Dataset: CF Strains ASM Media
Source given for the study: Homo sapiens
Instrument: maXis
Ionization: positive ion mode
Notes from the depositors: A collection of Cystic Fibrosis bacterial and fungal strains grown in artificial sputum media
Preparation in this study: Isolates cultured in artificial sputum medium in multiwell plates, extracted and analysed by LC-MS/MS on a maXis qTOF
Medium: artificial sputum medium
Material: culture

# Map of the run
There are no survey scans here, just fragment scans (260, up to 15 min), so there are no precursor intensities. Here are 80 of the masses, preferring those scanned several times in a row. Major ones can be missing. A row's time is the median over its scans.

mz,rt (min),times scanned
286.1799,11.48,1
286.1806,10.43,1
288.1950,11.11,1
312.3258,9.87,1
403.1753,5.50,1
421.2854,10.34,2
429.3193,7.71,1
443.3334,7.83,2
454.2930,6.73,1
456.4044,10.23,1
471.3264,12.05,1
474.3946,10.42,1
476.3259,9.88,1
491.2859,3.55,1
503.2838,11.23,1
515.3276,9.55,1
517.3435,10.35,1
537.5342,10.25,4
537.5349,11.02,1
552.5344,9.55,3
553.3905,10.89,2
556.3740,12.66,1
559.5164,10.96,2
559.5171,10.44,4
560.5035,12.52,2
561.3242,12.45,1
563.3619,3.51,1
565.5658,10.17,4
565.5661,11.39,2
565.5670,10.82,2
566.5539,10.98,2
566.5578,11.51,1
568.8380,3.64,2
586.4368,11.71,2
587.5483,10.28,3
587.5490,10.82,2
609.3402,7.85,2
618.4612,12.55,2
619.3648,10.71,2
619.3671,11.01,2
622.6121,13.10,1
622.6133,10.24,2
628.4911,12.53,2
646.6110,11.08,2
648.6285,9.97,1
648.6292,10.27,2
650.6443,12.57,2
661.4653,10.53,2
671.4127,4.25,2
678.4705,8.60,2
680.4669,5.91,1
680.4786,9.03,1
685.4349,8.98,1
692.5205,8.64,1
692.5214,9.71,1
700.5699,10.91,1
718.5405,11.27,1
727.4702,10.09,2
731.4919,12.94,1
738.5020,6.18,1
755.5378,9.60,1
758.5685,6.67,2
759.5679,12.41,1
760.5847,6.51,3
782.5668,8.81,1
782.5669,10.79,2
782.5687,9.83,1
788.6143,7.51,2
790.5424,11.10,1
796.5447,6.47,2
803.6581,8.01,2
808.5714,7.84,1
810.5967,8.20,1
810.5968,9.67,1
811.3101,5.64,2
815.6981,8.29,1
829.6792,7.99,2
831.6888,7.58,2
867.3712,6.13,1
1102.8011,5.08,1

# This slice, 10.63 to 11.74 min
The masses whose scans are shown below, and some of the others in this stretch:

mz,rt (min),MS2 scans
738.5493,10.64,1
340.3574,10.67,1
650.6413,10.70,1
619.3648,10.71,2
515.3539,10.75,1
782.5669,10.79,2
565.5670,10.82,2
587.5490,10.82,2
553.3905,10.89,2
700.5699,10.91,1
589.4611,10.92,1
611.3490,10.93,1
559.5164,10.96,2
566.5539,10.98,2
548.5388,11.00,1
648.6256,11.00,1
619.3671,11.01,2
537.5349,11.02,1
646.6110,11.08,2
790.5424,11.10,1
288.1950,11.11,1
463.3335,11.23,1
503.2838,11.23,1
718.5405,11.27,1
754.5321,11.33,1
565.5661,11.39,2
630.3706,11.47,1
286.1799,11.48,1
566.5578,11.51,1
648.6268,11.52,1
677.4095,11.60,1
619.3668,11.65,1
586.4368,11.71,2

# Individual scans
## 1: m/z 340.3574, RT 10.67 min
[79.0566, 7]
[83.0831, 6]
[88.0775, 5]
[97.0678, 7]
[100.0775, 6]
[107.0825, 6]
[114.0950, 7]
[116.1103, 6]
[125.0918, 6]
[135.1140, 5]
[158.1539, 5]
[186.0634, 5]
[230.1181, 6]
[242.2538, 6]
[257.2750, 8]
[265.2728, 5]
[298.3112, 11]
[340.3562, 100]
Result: Ion formula probably C22H46NO+.

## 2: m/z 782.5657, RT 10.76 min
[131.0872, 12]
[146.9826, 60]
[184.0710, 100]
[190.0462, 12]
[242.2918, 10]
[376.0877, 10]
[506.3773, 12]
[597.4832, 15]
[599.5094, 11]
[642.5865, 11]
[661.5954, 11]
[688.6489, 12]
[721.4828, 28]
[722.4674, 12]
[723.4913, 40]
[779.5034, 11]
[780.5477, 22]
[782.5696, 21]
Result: Ion formula probably C42H82NNaO8P+. Class: Glycerophospholipids.
Peak assignments: 146.9826 = C2H5NaO4P+; 506.3773 = C28H54NNaO3P+; 599.5094 = C34H73NaO4P+; 723.4913 = C39H73NaO8P+ loss of C3H9N; 782.5696 = C42H82NNaO8P+ (precursor)

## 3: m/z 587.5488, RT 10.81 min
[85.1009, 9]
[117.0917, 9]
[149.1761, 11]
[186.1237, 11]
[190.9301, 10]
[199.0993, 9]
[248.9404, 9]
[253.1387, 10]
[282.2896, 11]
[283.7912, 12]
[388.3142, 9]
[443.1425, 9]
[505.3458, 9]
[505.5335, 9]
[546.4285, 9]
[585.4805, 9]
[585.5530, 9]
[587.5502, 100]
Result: Ion formula probably C36H72N2NaO2+. Another ion of the same compound would help confirm this.

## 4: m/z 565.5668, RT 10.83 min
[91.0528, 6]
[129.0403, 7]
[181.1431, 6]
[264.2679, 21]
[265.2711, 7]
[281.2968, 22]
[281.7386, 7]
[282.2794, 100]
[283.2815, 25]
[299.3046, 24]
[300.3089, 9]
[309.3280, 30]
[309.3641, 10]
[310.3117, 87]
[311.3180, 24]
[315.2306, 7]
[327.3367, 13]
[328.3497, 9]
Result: Ion C36H73N2O2+, likely [M+H]+ of C36H72N2O2; structure open.
Peak assignments: 264.2679 = C18H34N+; 281.2968 = C18H37N2+; 282.2794 = C18H36NO+; 299.3046 = C18H39N2O+; 309.3280 = C20H41N2+; 310.3117 = C20H40NO+; 327.3367 = C20H43N2O+
Possible structures for C36H72N2O2 [M+H]+ (probability): N-[2-(hexadecanoylamino)ethyl]octadecanamide, CCCCCCCCCCCCCCCCCC(=O)NCCNC(=O)CCCCCCCCCCCCCCC (0.20); N-[4-(hexadecanoylamino)butyl]hexadecanamide, CCCCCCCCCCCCCCCC(=O)NCCCCNC(=O)CCCCCCCCCCCCCCC (0.11); not listed (0.69)

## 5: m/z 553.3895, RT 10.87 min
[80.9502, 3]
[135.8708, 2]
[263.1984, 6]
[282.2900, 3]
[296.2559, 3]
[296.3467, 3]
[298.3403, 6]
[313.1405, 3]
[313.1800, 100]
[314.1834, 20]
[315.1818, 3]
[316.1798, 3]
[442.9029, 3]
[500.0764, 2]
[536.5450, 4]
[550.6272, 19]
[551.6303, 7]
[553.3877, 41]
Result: Ion formula probably C30H58NaO5S+.
Peak assignments: 313.1800 = C15H30NaO3S+; 553.3877 = C30H58NaO5S+ (precursor)
Possible structures for C30H58O5S [M+Na]+ (probability): Didodecyl 3,3'-sulphinylbispropionate, CCCCCCCCCCCCOC(=O)CC[S+]([O-])CCC(=O)OCCCCCCCCCCCC (0.48); not listed (0.52)

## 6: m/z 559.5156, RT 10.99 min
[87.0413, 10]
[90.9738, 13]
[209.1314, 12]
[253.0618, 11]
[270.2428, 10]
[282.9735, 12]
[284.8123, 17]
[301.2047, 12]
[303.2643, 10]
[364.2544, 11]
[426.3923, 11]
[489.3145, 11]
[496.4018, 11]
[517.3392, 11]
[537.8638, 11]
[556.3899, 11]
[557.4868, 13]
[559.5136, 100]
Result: Ion formula probably C34H68N2NaO2+. Another ion of the same compound would help confirm this.

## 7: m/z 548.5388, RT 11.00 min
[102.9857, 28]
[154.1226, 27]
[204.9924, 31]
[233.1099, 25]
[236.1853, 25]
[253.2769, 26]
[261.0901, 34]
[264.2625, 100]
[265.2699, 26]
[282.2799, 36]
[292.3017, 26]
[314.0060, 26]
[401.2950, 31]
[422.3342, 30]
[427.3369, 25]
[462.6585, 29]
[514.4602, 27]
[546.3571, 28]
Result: Composition C36H70NO2+; not identified further. A better scan would help confirm this. Some main peaks are unassigned, so the spectrum may be mixed.

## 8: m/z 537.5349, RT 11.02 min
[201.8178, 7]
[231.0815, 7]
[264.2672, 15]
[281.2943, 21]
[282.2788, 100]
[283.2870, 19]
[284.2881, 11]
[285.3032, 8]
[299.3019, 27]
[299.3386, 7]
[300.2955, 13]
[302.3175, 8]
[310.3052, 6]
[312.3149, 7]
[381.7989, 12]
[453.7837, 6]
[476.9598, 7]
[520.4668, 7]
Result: Ion formula probably C34H69N2O2+.
Peak assignments: 264.2672 = C18H34N+; 281.2943 = C18H37N2+; 282.2788 = C18H36NO+
Possible structures for C34H68N2O2 [M+H]+ (probability): N-[2-(hexadecanoylamino)ethyl]hexadecanamide, CCCCCCCCCCCCCCCC(=O)NCCNC(=O)CCCCCCCCCCCCCCC (0.22); 2-hexyl-N-[2-(2-hexyldecanoylamino)ethyl]decanamide, CCCCCCCCC(CCCCCC)C(=O)NCCNC(=O)C(CCCCCC)CCCCCCCC (0.04); not listed (0.74)

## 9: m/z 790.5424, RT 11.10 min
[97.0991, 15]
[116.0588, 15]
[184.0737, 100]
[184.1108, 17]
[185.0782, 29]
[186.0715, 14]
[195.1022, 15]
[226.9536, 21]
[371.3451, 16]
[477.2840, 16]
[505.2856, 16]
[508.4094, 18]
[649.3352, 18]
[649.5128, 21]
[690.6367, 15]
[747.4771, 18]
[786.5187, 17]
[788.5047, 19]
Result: Ion formula probably C45H77NO8P+.

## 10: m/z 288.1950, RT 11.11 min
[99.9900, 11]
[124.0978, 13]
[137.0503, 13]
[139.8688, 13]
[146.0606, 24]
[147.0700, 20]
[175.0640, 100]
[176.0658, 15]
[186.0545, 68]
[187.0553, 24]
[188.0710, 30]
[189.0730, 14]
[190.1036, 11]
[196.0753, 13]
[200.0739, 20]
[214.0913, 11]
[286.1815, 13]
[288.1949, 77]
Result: Composition C18H26NO2+; not identified further. Some main peaks are unassigned, so the spectrum may be mixed.

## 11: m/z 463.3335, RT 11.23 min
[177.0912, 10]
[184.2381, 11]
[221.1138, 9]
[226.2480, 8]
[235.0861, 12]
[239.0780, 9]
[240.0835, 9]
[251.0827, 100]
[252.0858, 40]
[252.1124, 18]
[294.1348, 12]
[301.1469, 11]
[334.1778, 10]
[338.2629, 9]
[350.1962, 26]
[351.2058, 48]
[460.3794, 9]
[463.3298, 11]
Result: Ion formula probably C30H43N2O2+.
Peak assignments: 177.0912 = C11H13O2+; 235.0861 = C15H11N2O+; 251.0827 = C15H11N2O2+; 334.1778 = C22H24NO2+; 351.2058 = C22H27N2O2+; 463.3298 = C30H43N2O2+ (precursor)
Possible structures for C30H42N2O2 [M+H]+ (probability): 1,4-bis(2-ethylhexylamino)anthracene-9,10-dione, CCCCC(CC)CNc1ccc(NCC(CC)CCCC)c2c1C(=O)c1ccccc1C2=O (0.20); 1,4-bis(octylamino)anthracene-9,10-dione, CCCCCCCCNc1ccc(NCCCCCCCC)c2c1C(=O)c1ccccc1C2=O (0.09); 1-(2-ethylhexylamino)-4-(octylamino)anthracene-9,10-dione, CCCCCCCCNc1ccc(NCC(CC)CCCC)c2c1C(=O)c1ccccc1C2=O (0.05); 1,5-bis(octylamino)anthracene-9,10-dione, CCCCCCCCNc1cccc2c1C(=O)c1cccc(NCCCCCCCC)c1C2=O (0.04); not listed (0.62)

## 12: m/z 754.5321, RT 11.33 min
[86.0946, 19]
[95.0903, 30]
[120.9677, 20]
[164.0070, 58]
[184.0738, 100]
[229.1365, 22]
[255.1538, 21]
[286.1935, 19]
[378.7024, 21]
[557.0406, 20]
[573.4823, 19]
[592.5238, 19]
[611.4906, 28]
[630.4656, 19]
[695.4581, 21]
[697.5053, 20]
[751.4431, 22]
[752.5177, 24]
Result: Ion formula probably C40H78NNaO8P+. Another ion of the same compound would help confirm this.
Peak assignments: 120.9677 = C2H2O4P+; 164.0070 = C2H8NNaO4P+; 695.4581 = C37H69NaO8P+ loss of C3H9N

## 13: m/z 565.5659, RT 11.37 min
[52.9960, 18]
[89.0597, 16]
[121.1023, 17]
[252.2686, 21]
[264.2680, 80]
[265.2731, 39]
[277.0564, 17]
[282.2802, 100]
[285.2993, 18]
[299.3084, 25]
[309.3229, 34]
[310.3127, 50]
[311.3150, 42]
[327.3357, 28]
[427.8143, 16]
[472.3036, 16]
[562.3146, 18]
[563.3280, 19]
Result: Ion formula probably C36H73N2O2+. A better scan would help confirm this. Some main peaks are unassigned, so the spectrum may be mixed.

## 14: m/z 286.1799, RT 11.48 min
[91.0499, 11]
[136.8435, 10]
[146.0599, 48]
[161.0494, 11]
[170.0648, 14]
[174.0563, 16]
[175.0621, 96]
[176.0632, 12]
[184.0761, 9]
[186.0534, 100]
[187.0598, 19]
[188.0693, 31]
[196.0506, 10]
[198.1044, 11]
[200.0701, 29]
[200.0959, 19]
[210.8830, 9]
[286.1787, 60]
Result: Ion C18H24NO2+, likely [M+H]+ of C18H23NO2; structure open. A better scan would help confirm this.
Peak assignments: 146.0599 = C9H8NO+; 174.0563 = C10H8NO2+; 184.0761 = C12H10NO+; 188.0693 = C11H10NO2+ loss of C7H14; 200.0701 = C12H10NO2+ loss of C6H14; 286.1787 = C18H24NO2+ (precursor)

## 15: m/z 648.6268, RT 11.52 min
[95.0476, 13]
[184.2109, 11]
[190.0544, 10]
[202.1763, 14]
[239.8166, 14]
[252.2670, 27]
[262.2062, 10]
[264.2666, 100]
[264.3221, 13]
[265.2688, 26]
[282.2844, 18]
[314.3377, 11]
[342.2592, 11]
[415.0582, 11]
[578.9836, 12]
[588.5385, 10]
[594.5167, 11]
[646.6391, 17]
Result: Probably Cer 42:2;O2, C42H81NO3, as [M+H]+. Some main peaks are unassigned, so the spectrum may be mixed.

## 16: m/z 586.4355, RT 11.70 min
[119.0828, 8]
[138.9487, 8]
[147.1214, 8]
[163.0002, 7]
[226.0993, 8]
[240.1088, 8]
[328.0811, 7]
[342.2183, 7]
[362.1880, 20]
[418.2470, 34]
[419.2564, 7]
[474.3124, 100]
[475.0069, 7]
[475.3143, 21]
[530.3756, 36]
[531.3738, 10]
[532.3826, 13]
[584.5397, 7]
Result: Ion formula probably C38H56N3O2+.
Peak assignments: 119.0828 = C4H11N2O2+; 342.2183 = C20H28N3O2+; 362.1880 = C22H24N3O2+; 418.2470 = C26H32N3O2+; 474.3124 = C30H40N3O2+; 530.3756 = C34H48N3O2+ loss of C4H8

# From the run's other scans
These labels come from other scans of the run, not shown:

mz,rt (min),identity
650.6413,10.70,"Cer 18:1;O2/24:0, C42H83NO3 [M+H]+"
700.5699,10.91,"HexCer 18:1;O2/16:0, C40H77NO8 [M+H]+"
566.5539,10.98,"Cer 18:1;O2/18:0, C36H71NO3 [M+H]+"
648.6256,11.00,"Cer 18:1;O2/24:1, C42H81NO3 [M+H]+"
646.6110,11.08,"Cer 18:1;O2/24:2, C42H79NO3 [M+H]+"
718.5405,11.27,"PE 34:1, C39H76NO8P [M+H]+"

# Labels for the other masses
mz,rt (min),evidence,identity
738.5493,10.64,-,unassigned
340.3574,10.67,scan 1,tentatively C22H46NO+
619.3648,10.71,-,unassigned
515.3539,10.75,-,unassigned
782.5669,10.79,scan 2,tentatively C42H82NNaO8P+
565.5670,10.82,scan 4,probably C36H72N2O2 [M+H]+
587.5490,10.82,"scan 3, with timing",probably [M+Na]+ of the molecule that gives 565.5670 (C36H72N2O2)
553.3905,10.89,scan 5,tentatively C30H58NaO5S+
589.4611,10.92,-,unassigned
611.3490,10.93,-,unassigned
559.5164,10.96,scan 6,tentatively C34H68N2NaO2+
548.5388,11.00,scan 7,probably C36H70NO2+ (the spectrum may be mixed)
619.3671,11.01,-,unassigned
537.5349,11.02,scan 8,tentatively C34H69N2O2+
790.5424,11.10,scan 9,tentatively C45H77NO8P+
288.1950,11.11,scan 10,probably C18H26NO2+ (the spectrum may be mixed)
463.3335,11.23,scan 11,tentatively C30H43N2O2+
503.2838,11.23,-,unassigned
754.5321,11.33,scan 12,tentatively C40H78NNaO8P+
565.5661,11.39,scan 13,tentatively C36H73N2O2+ (the spectrum may be mixed)
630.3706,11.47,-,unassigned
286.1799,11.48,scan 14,probably C18H23NO2 [M+H]+
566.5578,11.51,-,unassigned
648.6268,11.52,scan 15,"likely Cer 42:2;O2, C42H81NO3 [M+H]+ (the spectrum may be mixed)"
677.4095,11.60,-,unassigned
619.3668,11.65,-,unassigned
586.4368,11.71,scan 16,tentatively C38H56N3O2+

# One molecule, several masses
- At 10.82 min, 2 masses probably come from one molecule, C36H72N2O2: 565.5670 [M+H]+ and 587.5490 [M+Na]+.